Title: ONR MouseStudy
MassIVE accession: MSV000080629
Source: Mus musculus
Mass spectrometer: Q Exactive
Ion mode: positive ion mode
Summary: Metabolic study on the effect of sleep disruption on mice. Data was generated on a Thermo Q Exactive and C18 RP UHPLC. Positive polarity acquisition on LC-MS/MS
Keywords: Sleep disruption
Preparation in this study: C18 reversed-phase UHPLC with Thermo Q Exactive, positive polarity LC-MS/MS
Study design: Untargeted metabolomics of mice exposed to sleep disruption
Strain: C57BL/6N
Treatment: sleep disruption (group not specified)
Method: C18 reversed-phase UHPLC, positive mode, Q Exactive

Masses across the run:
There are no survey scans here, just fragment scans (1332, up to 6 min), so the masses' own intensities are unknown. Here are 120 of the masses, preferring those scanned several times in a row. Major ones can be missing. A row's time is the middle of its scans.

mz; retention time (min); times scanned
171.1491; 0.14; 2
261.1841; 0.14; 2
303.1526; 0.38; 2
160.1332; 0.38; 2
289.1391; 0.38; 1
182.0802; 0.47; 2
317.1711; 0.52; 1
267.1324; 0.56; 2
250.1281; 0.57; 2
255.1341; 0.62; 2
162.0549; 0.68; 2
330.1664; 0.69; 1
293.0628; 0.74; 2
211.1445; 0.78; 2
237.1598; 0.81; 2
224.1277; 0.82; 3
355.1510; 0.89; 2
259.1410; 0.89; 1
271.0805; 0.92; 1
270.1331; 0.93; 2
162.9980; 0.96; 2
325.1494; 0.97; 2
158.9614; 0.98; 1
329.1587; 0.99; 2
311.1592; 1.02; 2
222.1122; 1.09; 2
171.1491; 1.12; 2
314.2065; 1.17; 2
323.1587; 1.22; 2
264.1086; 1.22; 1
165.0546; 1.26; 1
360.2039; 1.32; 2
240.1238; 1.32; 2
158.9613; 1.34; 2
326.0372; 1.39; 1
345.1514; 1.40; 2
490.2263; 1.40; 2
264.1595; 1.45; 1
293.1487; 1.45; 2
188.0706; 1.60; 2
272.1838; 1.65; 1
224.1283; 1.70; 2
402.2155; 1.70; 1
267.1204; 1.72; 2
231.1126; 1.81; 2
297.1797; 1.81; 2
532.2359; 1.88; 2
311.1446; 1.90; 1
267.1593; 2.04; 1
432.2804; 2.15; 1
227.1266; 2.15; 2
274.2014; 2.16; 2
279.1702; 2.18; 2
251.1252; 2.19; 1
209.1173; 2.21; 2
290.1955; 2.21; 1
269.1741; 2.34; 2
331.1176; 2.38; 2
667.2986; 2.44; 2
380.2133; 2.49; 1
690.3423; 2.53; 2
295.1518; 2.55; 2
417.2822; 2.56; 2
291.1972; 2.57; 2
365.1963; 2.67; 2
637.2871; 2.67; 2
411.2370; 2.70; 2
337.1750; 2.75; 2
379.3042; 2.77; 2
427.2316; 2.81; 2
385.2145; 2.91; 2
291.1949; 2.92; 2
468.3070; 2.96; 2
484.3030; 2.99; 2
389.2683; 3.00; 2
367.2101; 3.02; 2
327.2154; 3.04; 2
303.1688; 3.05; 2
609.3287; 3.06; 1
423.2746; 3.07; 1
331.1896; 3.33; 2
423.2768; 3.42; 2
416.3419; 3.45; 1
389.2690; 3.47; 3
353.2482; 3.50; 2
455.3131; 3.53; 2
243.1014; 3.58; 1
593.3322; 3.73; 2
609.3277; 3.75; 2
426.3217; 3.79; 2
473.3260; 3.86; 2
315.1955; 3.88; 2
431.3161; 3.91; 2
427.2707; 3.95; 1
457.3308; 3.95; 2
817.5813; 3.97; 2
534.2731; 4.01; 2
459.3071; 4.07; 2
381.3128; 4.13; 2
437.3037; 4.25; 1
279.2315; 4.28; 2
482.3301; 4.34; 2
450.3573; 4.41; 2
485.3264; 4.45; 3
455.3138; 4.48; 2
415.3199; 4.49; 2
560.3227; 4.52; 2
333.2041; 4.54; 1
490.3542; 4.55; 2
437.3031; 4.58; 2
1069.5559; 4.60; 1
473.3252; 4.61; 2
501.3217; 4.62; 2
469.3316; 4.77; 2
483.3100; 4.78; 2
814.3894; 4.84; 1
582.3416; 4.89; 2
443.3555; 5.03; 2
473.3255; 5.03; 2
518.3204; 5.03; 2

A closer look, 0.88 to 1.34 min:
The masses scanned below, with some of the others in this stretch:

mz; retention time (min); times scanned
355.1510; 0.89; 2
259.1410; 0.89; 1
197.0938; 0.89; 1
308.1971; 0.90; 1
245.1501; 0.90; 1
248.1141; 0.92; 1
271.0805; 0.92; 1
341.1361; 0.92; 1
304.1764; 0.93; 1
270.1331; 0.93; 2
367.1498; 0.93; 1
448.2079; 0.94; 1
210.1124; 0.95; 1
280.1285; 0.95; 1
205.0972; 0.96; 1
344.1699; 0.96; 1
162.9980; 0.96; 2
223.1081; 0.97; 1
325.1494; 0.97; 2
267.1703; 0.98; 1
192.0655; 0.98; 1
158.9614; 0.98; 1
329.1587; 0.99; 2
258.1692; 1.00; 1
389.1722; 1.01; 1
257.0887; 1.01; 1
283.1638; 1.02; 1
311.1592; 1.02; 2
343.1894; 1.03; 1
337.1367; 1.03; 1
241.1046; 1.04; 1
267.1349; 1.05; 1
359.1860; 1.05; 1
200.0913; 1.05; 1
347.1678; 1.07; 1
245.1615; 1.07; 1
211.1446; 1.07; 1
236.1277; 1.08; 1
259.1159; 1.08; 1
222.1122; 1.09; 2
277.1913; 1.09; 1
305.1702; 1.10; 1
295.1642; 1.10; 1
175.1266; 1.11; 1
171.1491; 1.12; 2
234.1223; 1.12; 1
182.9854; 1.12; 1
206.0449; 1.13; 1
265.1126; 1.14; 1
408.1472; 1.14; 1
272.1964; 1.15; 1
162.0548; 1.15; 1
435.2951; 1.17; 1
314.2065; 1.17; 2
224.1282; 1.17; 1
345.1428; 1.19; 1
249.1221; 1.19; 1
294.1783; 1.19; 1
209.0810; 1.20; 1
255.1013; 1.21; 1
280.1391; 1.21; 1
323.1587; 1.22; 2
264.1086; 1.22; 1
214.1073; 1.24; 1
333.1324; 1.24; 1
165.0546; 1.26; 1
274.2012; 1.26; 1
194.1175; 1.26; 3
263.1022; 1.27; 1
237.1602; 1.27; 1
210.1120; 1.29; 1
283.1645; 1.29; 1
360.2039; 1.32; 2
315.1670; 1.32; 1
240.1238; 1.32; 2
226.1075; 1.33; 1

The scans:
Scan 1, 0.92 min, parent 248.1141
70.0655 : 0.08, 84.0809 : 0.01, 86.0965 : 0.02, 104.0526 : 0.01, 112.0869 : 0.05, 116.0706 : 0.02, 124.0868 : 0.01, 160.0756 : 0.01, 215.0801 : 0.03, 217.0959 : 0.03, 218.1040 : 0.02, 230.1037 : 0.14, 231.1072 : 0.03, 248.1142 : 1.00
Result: Ion formula probably C10H18NO6+. This scan alone may not settle the call. (p = 0.64).
Peaks:
70.0655 C4H8N+ (loss of C6H10O6)
84.0809 C5H10N+ (loss of C5H8O6)
86.0965 C5H12N+ (loss of C5H6O6)
116.0706 C5H10NO2+ (loss of C5H8O4)
215.0801 C9H13NO5+•
230.1037 C10H16NO5+ (loss of H2O)
248.1142 precursor
Ranked candidates for C10H17NO6 [M+H]+:
O=C(O)C1CCCN1C1OCC(O)C(O)C1O: 6%
O=C(O)C1CCCN1C1OC(CO)C(O)C1O (in silico): 4%
O=C(OC1C(CO)OC(O)C1O)C1CCCN1: 3%
other: 87%

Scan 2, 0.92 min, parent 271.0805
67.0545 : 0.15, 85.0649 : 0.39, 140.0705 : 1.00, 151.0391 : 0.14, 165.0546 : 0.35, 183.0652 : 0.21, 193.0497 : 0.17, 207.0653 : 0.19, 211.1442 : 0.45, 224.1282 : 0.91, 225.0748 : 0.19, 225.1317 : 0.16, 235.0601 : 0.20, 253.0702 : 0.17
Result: Ion formula probably C12H15O7+.

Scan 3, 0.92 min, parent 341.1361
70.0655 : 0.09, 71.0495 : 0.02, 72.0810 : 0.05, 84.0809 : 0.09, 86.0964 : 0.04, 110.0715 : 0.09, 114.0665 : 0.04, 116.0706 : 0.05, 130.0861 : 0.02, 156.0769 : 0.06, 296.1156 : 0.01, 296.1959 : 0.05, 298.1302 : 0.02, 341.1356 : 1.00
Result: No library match. Formula: undetermined. Precursor loses HNCO to 298.1302, CH3NO to 296.1156. By mass alone: 116.0706 C5H10NO2+, 86.0964 C5H12N+, 84.0809 C5H10N+, 72.0810 C4H10N+, 71.0495 C4H7O+, 70.0655 C4H8N+.

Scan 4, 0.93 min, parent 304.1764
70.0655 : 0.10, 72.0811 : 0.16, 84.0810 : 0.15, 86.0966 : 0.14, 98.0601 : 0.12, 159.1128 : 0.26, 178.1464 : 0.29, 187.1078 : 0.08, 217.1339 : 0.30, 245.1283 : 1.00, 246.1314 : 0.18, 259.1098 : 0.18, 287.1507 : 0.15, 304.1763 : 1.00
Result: Likely formula C15H21N5O2 ([M+H]+, ion C15H22N5O2+). (p = 0.71).
Peaks:
70.0655 C4H8N+
72.0811 C4H10N+
84.0810 C5H10N+
86.0966 C5H12N+
98.0601 C5H8NO+
159.1128 C7H15N2O2+ (loss of C8H7N3)
178.1464 C11H18N2+•
217.1339 C13H17N2O+ (loss of C2H5N3O)
245.1283 C14H17N2O2+ (loss of CH5N3)
287.1507 C15H19N4O2+ (loss of NH3)
304.1763 precursor
Ranked candidates for C15H21N5O2 [M+H]+:
N=C(N)NCCCC1NC(=O)C(Cc2ccccc2)NC1=O: 15%
other: 85%

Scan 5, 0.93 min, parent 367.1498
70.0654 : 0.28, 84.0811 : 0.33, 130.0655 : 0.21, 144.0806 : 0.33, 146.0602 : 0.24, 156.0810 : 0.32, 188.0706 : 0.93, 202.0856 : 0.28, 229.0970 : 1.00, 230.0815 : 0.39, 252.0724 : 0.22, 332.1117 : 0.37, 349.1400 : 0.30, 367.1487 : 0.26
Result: [M+H]+ of C17H22N2O7; probably 1-beta-D-Glucopyranosyl-L-tryptophan, NC(Cc1cn(C2OC(CO)C(O)C(O)C2O)c2ccccc12)C(=O)O or a near isomer. (p = 0.82).
Peaks:
70.0654 C4H8N+
84.0811 C5H10N+
130.0655 C9H8N+
144.0806 C10H10N+
146.0602 C9H8NO+
156.0810 C11H10N+
188.0706 C11H10NO2+ (loss of C6H13NO5)
202.0856 C12H12NO2+ (loss of C5H11NO5)
229.0970 C13H13N2O2+ (loss of C4H10O5)
230.0815 C13H12NO3+ (loss of C4H11NO4)
252.0724 C11H12N2O5+•
332.1117 C17H18NO6+ (loss of H2O + NH3)
349.1400 C17H21N2O6+ (loss of H2O)
367.1487 precursor

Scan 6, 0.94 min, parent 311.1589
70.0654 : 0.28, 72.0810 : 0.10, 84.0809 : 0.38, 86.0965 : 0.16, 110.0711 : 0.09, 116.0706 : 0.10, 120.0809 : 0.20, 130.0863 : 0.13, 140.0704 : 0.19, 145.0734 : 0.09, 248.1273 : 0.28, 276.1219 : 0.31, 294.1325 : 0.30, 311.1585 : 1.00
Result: Ion formula probably C15H23N2O5+. This scan alone may not settle the call. (p = 0.81).
Peaks:
70.0654 C4H8N+
72.0810 C4H10N+
84.0809 C5H10N+
86.0965 C5H12N+
116.0706 C5H10NO2+ (loss of C10H13NO3)
120.0809 C8H10N+ (loss of C7H13NO5)
130.0863 C6H12NO2+ (loss of C9H11NO3)
140.0704 C7H10NO2+ (loss of C8H13NO3)
248.1273 C14H18NO3+ (loss of CH5NO2)
276.1219 C15H18NO4+ (loss of H2O + NH3)
294.1325 C15H20NO5+ (loss of NH3)
311.1585 precursor

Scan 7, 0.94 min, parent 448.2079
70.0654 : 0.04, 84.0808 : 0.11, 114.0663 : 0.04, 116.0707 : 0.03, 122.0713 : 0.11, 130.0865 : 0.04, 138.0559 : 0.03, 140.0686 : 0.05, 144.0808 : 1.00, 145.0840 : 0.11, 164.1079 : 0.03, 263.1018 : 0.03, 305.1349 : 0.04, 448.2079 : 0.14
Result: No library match. Formula candidates: C22H30N3O7+, score 0.32. By mass alone: 144.0808 C10H10N+, 84.0808 C5H10N+.

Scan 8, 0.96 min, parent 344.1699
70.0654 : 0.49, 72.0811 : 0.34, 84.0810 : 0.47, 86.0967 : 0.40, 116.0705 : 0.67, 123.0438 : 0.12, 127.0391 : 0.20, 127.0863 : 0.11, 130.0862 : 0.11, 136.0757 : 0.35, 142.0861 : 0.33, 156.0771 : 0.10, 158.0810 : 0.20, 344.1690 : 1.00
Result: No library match. Formula candidates: C16H26NO7+, score 0.67. Assuming C16H26NO7+: assigned ions: 158.0810 C7H12NO3+, 127.0391 C6H7O3+, 123.0438 C7H7O2+.

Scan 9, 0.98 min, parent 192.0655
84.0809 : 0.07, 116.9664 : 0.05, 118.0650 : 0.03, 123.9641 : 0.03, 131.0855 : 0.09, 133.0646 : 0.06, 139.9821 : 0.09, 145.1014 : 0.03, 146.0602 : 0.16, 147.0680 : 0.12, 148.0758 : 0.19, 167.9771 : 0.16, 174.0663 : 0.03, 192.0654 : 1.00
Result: Likely formula C10H9NO3 ([M+H]+, ion C10H10NO3+). (p = 0.84).
Peaks:
118.0650 C8H8N+ (loss of C2H2O3)
133.0646 C9H9O+ (loss of CHNO2)
146.0602 C9H8NO+ (loss of CH2O2)
147.0680 C9H9NO+•
148.0758 C9H10NO+ (loss of CO2)
192.0654 precursor
Ranked candidates for C10H9NO3 [M+H]+:
5-hydroxyindole-3-acetic acid, O=C(O)Cc1c[nH]c2ccc(O)cc12: 11%
other: 89%

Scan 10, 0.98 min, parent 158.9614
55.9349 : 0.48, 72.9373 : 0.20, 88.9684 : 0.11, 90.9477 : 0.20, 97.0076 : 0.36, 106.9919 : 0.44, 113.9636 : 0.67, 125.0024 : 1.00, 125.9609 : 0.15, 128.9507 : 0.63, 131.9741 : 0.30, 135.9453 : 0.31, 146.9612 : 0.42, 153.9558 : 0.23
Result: Reads as salt cluster ion. (p = 0.80)

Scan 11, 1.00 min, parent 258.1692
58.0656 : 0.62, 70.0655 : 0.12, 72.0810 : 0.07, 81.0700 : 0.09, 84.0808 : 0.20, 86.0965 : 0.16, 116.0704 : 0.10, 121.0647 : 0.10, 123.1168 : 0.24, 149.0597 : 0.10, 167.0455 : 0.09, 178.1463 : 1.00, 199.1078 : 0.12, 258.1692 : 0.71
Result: Ion formula probably C13H24NO4+. (p = 0.60).
Peaks:
58.0656 C3H8N+
70.0655 C4H8N+ (loss of C9H16O4)
72.0810 C4H10N+ (loss of C9H14O4)
81.0700 C6H9+ (loss of C7H15NO4)
84.0808 C5H10N+ (loss of C8H14O4)
86.0965 C5H12N+ (loss of C8H12O4)
116.0704 C5H10NO2+ (loss of C8H14O2)
121.0647 C8H9O+
123.1168 C9H15+ (loss of C4H9NO4)
258.1692 precursor
Ranked candidates for C13H23NO4 [M+H]+:
4-oxo-4-(2,2,6,6-tetramethylpiperidin-4-yl)oxybutanoic acid, CC1(C)CC(OC(=O)CCC(=O)O)CC(C)(C)N1: 16%
other: 84%

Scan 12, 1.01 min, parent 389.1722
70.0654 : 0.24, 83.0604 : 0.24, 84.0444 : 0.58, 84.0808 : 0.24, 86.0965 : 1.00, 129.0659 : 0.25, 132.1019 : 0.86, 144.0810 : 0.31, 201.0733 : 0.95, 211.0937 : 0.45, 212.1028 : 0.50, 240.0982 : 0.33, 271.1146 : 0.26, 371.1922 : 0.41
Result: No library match. Formula: undetermined. By mass alone: 144.0810 C10H10N+, 86.0965 C5H12N+, 84.0808 C5H10N+, 84.0444 C4H6NO+, 83.0604 C4H7N2+, 70.0654 C4H8N+.

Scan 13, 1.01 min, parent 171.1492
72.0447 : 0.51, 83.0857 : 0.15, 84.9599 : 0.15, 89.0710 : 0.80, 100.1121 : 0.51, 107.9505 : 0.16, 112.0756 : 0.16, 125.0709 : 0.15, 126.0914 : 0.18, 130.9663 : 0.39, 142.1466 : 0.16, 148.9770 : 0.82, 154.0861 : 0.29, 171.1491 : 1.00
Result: Likely formula C9H18N2O ([M+H]+, ion C9H19N2O+).

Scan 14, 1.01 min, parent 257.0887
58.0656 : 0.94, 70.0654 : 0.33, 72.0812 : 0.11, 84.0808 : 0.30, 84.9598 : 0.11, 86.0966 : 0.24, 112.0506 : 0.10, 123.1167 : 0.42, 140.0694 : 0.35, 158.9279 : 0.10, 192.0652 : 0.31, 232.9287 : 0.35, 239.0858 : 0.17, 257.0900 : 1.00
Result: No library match. Formula: undetermined. By mass alone: 86.0966 C5H12N+, 84.0808 C5H10N+, 72.0812 C4H10N+, 70.0654 C4H8N+, 58.0656 C3H8N+.

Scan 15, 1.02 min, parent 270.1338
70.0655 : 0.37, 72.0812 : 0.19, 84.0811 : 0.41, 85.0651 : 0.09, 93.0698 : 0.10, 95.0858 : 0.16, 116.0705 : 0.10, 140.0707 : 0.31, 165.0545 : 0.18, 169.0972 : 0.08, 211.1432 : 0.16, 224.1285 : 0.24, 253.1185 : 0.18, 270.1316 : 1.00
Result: Ion formula probably C13H20NO5+. This scan alone may not settle the call. (p = 0.72).
Peaks:
70.0655 C4H8N+
72.0812 C4H10N+ (loss of C9H10O5)
84.0811 C5H10N+ (loss of C8H10O5)
85.0651 C5H9O+ (loss of C8H11NO4)
93.0698 C7H9+ (loss of C6H11NO5)
95.0858 C7H11+ (loss of C6H9NO5)
116.0705 C5H10NO2+ (loss of C8H10O3)
140.0707 C7H10NO2+ (loss of C6H10O3)
165.0545 C9H9O3+ (loss of C4H11NO2)
224.1285 C12H18NO3+ (loss of CH2O2)
270.1316 precursor

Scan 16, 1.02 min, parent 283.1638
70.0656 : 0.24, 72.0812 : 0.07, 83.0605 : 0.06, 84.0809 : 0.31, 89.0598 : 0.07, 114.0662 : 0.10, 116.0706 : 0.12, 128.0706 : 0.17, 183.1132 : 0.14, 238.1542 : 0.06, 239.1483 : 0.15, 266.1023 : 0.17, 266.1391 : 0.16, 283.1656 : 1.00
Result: Ion formula probably C14H23N2O4+. This scan alone may not settle the call. (p = 0.72).
Peaks:
70.0656 C4H8N+
72.0812 C4H10N+
83.0605 C4H7N2+
84.0809 C5H10N+ (loss of C9H13NO4)
116.0706 C5H10NO2+ (loss of C9H13NO2)
128.0706 C6H10NO2+ (loss of C8H13NO2)
183.1132 C9H15N2O2+ (loss of C5H8O2)
266.1391 C14H20NO4+ (loss of NH3)
283.1656 precursor

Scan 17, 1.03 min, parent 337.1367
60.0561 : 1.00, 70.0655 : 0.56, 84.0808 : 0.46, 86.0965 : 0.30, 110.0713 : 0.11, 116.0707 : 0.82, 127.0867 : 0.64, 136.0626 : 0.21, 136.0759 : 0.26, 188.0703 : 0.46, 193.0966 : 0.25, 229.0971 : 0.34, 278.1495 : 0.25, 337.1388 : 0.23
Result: Ion formula probably C14H22N2NaO6+. This ion alone may not settle the call. (p = 0.69).
Peaks:
70.0655 C4H8N+
84.0808 C5H10N+
86.0965 C5H12N+
116.0707 C5H10NO2+
127.0867 C6H11N2O+
136.0626 C7H8N2O+•
136.0759 C8H10NO+
188.0703 C11H10NO2+
193.0966 C10H13N2O2+ (loss of C4H9NaO4)
229.0971 C13H13N2O2+
337.1388 precursor

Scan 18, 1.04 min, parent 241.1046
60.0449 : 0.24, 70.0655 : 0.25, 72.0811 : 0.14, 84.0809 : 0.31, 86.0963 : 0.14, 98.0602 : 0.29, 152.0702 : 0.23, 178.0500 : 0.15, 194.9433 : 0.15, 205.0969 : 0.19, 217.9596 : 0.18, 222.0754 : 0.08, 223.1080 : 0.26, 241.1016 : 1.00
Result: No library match. Formula: undetermined. By mass alone: 86.0963 C5H12N+, 84.0809 C5H10N+, 72.0811 C4H10N+, 70.0655 C4H8N+, 60.0449 C2H6NO+.

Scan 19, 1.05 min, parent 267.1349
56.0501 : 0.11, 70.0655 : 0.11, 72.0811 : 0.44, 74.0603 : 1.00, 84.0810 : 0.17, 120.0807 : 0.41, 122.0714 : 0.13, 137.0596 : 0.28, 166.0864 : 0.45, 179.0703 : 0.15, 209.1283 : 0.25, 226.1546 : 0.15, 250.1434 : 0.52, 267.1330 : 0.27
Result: [M+H]+ of C13H18N2O4; probably H-Thr-Phe-OH, CC(O)C(N)C(=O)NC(Cc1ccccc1)C(=O)O or a near isomer. (p = 0.79). Class: Carboxylic acids and derivatives.
Peaks:
56.0501 C3H6N+
70.0655 C4H8N+ (loss of C9H11NO4)
72.0811 C4H10N+ (loss of C9H9NO4)
74.0603 C3H8NO+ (loss of C10H11NO3)
84.0810 C5H10N+ (loss of C8H9NO4)
120.0807 C8H10N+ (loss of C5H9NO4)
137.0596 C8H9O2+ (loss of C5H10N2O2)
166.0864 C9H12NO2+ (loss of C4H7NO2)
179.0703 C10H11O3+ (loss of C3H8N2O)
209.1283 C11H17N2O2+ (loss of C2H2O2)
267.1330 precursor

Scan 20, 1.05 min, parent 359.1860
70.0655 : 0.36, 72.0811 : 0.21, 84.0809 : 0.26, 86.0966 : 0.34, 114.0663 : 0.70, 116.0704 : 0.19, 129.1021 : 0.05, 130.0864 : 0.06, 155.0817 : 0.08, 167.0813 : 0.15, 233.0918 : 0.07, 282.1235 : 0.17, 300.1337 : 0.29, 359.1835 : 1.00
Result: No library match. Formula: undetermined. By mass alone: 116.0704 C5H10NO2+, 86.0966 C5H12N+, 84.0809 C5H10N+, 72.0811 C4H10N+, 70.0655 C4H8N+.

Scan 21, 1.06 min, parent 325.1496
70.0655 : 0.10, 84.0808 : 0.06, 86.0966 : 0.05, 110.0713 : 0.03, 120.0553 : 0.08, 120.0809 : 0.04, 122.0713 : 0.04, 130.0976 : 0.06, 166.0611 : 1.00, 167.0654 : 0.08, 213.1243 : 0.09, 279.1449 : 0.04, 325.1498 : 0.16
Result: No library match. Formula candidates: C14H21N4O5+, score 0.30. By mass alone: 120.0553 C6H6N3+, 84.0808 C5H10N+, 70.0655 C4H8N+.

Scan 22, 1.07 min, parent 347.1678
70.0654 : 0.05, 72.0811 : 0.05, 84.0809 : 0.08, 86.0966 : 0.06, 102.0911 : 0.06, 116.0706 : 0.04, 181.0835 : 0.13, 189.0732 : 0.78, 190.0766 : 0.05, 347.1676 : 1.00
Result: Ion formula probably C15H24N4NaO4+. This ion alone may not settle the call. (p = 0.60).
Peaks:
70.0654 C4H8N+
72.0811 C4H10N+
84.0809 C5H10N+
86.0966 C5H12N+
102.0911 C5H12NO+
116.0706 C5H10NO2+
181.0835 C8H14NaO3+ (loss of C7H10N4O)
347.1676 precursor

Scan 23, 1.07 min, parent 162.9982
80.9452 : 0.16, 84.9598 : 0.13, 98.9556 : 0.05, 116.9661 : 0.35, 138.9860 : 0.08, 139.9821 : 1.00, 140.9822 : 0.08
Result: Reads as inorganic or metal-containing ion. (p = 0.80)

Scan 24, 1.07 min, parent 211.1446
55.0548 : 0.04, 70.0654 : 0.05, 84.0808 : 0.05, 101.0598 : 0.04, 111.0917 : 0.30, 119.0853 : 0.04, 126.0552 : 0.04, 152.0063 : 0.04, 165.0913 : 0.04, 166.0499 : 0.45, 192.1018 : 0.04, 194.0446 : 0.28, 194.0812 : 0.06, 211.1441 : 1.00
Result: Ion formula probably C11H19N2O2+. This scan alone may not settle the call.

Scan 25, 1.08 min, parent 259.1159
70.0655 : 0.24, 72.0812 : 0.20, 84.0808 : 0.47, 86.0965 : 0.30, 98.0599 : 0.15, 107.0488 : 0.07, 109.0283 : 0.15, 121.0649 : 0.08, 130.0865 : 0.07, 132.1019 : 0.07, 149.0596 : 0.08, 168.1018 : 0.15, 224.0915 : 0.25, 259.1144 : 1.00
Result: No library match. Formula: undetermined. By mass alone: 86.0965 C5H12N+, 84.0808 C5H10N+, 72.0812 C4H10N+, 70.0655 C4H8N+.

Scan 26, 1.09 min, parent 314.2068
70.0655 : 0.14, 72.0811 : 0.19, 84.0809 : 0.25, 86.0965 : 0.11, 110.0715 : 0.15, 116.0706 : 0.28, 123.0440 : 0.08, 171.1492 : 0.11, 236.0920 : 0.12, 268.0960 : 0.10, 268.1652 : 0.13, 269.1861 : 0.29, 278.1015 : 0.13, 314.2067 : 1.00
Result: The ion is C15H28N3O4+. This scan alone may not settle the call. (p = 0.93).
Peaks:
70.0655 C4H8N+
72.0811 C4H10N+
84.0809 C5H10N+
86.0965 C5H12N+
110.0715 C5H8N3+
116.0706 C5H10NO2+ (loss of C10H18N2O2)
123.0440 C7H7O2+ (loss of C8H21N3O2)
171.1492 C9H19N2O+ (loss of C6H9NO3)
268.1652 C13H22N3O3+ (loss of C2H6O)
269.1861 C14H25N2O3+ (loss of CH3NO)
314.2067 precursor

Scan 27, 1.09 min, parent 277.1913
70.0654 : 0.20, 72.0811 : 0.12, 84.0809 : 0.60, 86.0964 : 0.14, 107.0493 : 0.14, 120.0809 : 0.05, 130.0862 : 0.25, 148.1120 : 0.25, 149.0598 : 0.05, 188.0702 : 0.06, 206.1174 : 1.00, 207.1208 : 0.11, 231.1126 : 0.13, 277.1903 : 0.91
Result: Ion formula probably C16H25N2O2+. (p = 0.66).
Peaks:
70.0654 C4H8N+
72.0811 C4H10N+
84.0809 C5H10N+ (loss of C11H15NO2)
86.0964 C5H12N+ (loss of C11H13NO2)
107.0493 C7H7O+ (loss of C9H18N2O)
120.0809 C8H10N+ (loss of C8H15NO2)
130.0862 C6H12NO2+ (loss of C10H13N)
148.1120 C10H14N+ (loss of C6H11NO2)
149.0598 C9H9O2+ (loss of C7H16N2)
206.1174 C12H16NO2+ (loss of C4H9N)
277.1903 precursor

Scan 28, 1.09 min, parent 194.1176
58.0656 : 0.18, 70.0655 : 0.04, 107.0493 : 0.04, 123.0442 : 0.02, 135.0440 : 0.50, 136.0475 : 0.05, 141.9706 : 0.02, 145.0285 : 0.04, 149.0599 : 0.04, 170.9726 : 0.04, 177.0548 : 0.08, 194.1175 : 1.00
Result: [M]+ of C11H16NO2; best candidate, uncertain: (4-carboxyphenyl)methyl-trimethylazanium, C[N+](C)(C)Cc1ccc(C(=O)O)cc1. (p = 0.52).
Peaks:
58.0656 C3H8N+ (loss of C8H8O2)
70.0655 C4H8N+ (loss of C7H8O2)
107.0493 C7H7O+ (loss of C4H9NO)
123.0442 C7H7O2+ (loss of C4H9N)
135.0440 C8H7O2+ (loss of C3H9N)
149.0599 C9H9O2+ (loss of C2H7N)
194.1175 precursor
Ranked candidates for C11H16NO2 [M]+:
(4-carboxyphenyl)methyl-trimethylazanium, C[N+](C)(C)Cc1ccc(C(=O)O)cc1: 52%
(3-carboxyphenyl)methyl-trimethylazanium, C[N+](C)(C)Cc1cccc(C(=O)O)c1: 6%
other: 42%

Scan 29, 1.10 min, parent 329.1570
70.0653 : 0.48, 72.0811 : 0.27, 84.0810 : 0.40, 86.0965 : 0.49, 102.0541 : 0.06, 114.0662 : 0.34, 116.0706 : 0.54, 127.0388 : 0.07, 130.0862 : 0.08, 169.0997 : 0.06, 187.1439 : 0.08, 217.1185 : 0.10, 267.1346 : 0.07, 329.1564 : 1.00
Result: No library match. Formula: undetermined. By mass alone: 116.0706 C5H10NO2+, 102.0541 C4H8NO2+, 86.0965 C5H12N+, 84.0810 C5H10N+, 72.0811 C4H10N+, 70.0653 C4H8N+.

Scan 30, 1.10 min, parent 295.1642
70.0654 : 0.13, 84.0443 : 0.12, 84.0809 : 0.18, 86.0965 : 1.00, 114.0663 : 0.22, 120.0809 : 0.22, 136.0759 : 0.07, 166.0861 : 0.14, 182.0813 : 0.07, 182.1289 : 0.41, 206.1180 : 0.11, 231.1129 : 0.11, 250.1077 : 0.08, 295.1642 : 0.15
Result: Likely formula C15H22N2O4 ([M+H]+, ion C15H23N2O4+). (p = 0.96). Class: Carboxylic acids and derivatives.
Peaks:
70.0654 C4H8N+
84.0443 C4H6NO+
84.0809 C5H10N+
86.0965 C5H12N+
120.0809 C8H10N+ (loss of C7H13NO4)
136.0759 C8H10NO+ (loss of C7H13NO3)
166.0861 C9H12NO2+ (loss of C6H11NO2)
182.0813 C9H12NO3+ (loss of C6H11NO)
206.1180 C12H16NO2+ (loss of C3H7NO2)
231.1129 C13H15N2O2+
250.1077 C13H16NO4+ (loss of C2H7N)
295.1642 precursor
Ranked candidates for C15H22N2O4 [M+H]+:
Ile-Tyr, CCC(C)C(N)C(=O)NC(Cc1ccc(O)cc1)C(=O)O: 7%
H-Leu-Tyr-OH, CC(C)CC(N)C(=O)NC(Cc1ccc(O)cc1)C(=O)O: 5%
other: 88%

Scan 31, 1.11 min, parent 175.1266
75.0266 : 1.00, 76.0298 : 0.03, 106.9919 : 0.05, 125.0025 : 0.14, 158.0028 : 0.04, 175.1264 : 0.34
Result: Likely formula C8H18N2S ([M+H]+, ion C8H19N2S+). (p = 0.73).
Peaks:
75.0266 C3H7S+ (loss of C5H12N2)
175.1264 precursor
Ranked candidates for C8H18N2S [M+H]+:
N-(2-methylsulfanylethyl)piperidin-4-amine, CSCCNC1CCNCC1: 39%
other: 61%

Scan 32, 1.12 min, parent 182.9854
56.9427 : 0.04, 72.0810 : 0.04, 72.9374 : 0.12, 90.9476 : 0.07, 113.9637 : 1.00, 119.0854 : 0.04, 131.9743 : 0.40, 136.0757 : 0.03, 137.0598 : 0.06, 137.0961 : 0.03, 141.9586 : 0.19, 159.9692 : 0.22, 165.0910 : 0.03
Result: Reads as inorganic or metal-containing ion. (p = 0.80)

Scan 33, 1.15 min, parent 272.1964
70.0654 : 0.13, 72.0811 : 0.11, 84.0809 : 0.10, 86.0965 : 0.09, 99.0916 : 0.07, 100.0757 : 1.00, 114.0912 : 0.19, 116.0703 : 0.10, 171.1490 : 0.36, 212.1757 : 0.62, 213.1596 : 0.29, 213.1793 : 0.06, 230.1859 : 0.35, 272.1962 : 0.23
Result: [M+H]+ of C13H25N3O3; best candidate, uncertain: N-[4-[3-acetamidopropyl(acetyl)amino]butyl]acetamide, CC(=O)NCCCCN(CCCNC(C)=O)C(C)=O. (p = 0.56). Class: Carboxylic acids and derivatives.
Peaks:
70.0654 C4H8N+
72.0811 C4H10N+
84.0809 C5H10N+ (loss of C8H16N2O3)
86.0965 C5H12N+ (loss of C8H14N2O3)
99.0916 C5H11N2+ (loss of C8H15NO3)
100.0757 C5H10NO+ (loss of C8H16N2O2)
114.0912 C6H12NO+ (loss of C7H14N2O2)
116.0703 C5H10NO2+ (loss of C8H16N2O)
171.1490 C9H19N2O+ (loss of C4H7NO2)
212.1757 C11H22N3O+ (loss of C2H4O2)
213.1596 C11H21N2O2+ (loss of C2H5NO)
230.1859 C11H24N3O2+ (loss of C2H2O)
272.1962 precursor
Ranked candidates for C13H25N3O3 [M+H]+:
N-[4-[3-acetamidopropyl(acetyl)amino]butyl]acetamide, CC(=O)NCCCCN(CCCNC(C)=O)C(C)=O: 56%
other: 44%

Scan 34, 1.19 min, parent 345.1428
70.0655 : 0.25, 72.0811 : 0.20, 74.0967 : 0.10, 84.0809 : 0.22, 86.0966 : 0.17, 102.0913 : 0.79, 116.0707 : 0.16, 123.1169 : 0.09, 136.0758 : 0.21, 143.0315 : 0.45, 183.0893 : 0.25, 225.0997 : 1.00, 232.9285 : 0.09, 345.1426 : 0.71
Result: Likely formula C16H22N2O5 ([M+Na]+, ion C16H22N2NaO5+). This ion alone may not settle the call. (p = 0.89).
Peaks:
70.0655 C4H8N+
72.0811 C4H10N+
74.0967 C4H12N+
84.0809 C5H10N+
86.0966 C5H12N+
102.0913 C5H12NO+
116.0707 C5H10NO2+
123.1169 C9H15+
136.0758 C8H10NO+
143.0315 C4H8NaO4+
183.0893 C10H12N2Na+ (loss of C6H10O5)
225.0997 C12H14N2NaO+ (loss of C4H8O4)
345.1426 precursor

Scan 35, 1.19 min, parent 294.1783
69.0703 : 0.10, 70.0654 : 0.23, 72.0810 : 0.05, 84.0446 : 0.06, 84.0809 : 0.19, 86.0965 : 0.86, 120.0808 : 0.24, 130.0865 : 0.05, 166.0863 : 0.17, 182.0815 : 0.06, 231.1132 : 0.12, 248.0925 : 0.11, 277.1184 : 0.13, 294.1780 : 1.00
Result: Appears at about the same time as scan 33, and together they fit one molecule, C13H25N3O3, as [M+H]+ there and [M+Na]+ here. Without that clue: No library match. Formula: undetermined. By mass alone: 86.0965 C5H12N+, 84.0809 C5H10N+, 84.0446 C4H6NO+, 72.0810 C4H10N+, 70.0654 C4H8N+, 69.0703 C5H9+.

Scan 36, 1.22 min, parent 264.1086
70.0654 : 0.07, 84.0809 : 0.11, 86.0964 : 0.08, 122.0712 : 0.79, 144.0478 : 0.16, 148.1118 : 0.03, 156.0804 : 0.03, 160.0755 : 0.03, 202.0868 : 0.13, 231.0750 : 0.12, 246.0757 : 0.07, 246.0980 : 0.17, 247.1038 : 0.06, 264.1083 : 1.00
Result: Ion formula probably C11H14N5O3+. (p = 0.58).
Peaks:
70.0654 C4H8N+ (loss of C7H6N4O3)
84.0809 C5H10N+ (loss of C6H4N4O3)
122.0712 C6H8N3+ (loss of C5H6N2O3)
231.0750 C10H9N5O2+•
246.0980 C11H12N5O2+ (loss of H2O)
264.1083 precursor

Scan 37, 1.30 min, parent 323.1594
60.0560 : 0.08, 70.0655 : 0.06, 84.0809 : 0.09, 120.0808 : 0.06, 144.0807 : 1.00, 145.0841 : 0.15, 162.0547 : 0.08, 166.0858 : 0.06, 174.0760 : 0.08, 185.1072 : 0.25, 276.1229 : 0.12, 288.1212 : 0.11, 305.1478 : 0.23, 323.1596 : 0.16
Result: Appears at about the same time as scan 34, and the two masses fit one molecule, C16H22N2O5, as [M+Na]+ there and [M+H]+ here. The ion is then C16H23N2O5+.
Peaks:
70.0655 C4H8N+
84.0809 C5H10N+
120.0808 C8H10N+
144.0807 C10H10N+ (loss of C6H13NO5)
162.0547 C9H8NO2+ (loss of C7H15NO3)
166.0858 C9H12NO2+ (loss of C7H11NO3)
174.0760 C7H12NO4+ (loss of C9H11NO)
185.1072 C12H13N2+ (loss of C4H10O5)
276.1229 C15H18NO4+ (loss of CH5NO)
288.1212 C16H18NO4+ (loss of H2O + NH3)
305.1478 C16H21N2O4+ (loss of H2O)
323.1596 precursor

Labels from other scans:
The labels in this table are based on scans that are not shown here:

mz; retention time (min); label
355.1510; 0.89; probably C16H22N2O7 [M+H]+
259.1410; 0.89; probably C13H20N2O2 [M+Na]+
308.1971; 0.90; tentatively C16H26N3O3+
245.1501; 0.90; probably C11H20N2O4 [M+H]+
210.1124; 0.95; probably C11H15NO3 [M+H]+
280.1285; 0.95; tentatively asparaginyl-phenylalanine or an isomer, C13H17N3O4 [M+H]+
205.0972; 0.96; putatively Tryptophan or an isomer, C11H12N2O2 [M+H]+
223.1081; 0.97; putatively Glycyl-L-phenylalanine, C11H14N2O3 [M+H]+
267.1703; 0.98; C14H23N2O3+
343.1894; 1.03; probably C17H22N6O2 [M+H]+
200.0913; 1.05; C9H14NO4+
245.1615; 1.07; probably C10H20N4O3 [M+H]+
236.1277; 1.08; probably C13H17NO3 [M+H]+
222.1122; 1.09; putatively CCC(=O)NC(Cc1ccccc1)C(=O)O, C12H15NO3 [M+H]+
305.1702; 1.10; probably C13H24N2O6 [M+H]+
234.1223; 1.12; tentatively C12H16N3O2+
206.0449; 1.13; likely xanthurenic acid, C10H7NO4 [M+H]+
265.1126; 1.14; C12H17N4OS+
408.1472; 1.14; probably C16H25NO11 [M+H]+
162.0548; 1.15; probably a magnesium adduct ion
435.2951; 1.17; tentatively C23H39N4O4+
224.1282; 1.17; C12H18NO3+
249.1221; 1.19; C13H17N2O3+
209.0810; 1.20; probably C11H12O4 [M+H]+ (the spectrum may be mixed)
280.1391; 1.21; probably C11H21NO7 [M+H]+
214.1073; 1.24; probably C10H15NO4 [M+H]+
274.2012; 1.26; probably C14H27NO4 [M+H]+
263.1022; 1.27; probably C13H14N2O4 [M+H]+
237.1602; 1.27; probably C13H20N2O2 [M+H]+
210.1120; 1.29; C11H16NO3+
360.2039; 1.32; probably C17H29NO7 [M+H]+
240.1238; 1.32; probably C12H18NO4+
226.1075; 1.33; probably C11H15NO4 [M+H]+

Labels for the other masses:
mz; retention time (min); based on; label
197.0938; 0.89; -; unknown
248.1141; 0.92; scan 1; tentatively C10H18NO6+
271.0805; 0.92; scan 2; tentatively C12H15O7+
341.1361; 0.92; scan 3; unknown
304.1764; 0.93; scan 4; probably C15H21N5O2 [M+H]+
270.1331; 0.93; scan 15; tentatively C13H20NO5+
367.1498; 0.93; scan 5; likely 1-beta-D-Glucopyranosyl-L-tryptophan or an isomer, C17H22N2O7 [M+H]+
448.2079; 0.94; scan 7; unknown
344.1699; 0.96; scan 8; unknown
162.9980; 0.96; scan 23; probably an inorganic or metal-containing ion
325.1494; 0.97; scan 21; unknown
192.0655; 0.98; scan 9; probably C10H9NO3 [M+H]+
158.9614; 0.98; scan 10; probably a salt cluster ion
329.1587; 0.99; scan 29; unknown
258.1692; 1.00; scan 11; tentatively C13H24NO4+
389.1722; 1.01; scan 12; unknown
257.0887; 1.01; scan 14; unknown
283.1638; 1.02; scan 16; tentatively C14H23N2O4+
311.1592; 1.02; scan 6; tentatively C15H23N2O5+
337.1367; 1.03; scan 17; tentatively C14H22N2NaO6+
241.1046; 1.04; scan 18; unknown
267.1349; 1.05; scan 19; likely H-Thr-Phe-OH or an isomer, C13H18N2O4 [M+H]+
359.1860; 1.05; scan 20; unknown
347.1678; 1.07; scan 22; tentatively C15H24N4NaO4+
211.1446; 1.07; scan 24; tentatively C11H19N2O2+
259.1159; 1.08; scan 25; unknown
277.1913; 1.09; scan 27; tentatively C16H25N2O2+
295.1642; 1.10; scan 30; probably C15H22N2O4 [M+H]+
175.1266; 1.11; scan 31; probably C8H18N2S [M+H]+
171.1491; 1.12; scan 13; probably C9H18N2O [M+H]+
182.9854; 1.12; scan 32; probably an inorganic or metal-containing ion
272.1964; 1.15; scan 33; tentatively N-[4-[3-acetamidopropyl(acetyl)amino]butyl]acetamide, C13H25N3O3 [M+H]+
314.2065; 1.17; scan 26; probably C15H28N3O4+
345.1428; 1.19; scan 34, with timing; probably [M+Na]+ of the molecule that gives 323.1587 (C16H22N2O5)
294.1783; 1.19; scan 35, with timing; probably [M+Na]+ of the molecule that gives 272.1964 (C13H25N3O3)
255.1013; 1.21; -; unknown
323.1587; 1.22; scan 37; probably C16H22N2O5 [M+H]+
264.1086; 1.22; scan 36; tentatively C11H14N5O3+
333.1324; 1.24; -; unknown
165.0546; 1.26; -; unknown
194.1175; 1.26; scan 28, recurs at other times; tentatively (4-carboxyphenyl)methyl-trimethylazanium, C11H16NO2 [M]+, usually a lab contaminant (perhaps background, or a peak's tail)
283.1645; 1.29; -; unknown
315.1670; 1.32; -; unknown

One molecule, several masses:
- At 1.15 min, 2 masses probably come from one molecule, tentatively N-[4-[3-acetamidopropyl(acetyl)amino]butyl]acetamide (C13H25N3O3): 272.1964 [M+H]+ and 294.1783 [M+Na]+.
- At 1.22 min, 2 masses probably come from one molecule, C16H22N2O5: 323.1587 [M+H]+ and 345.1428 [M+Na]+.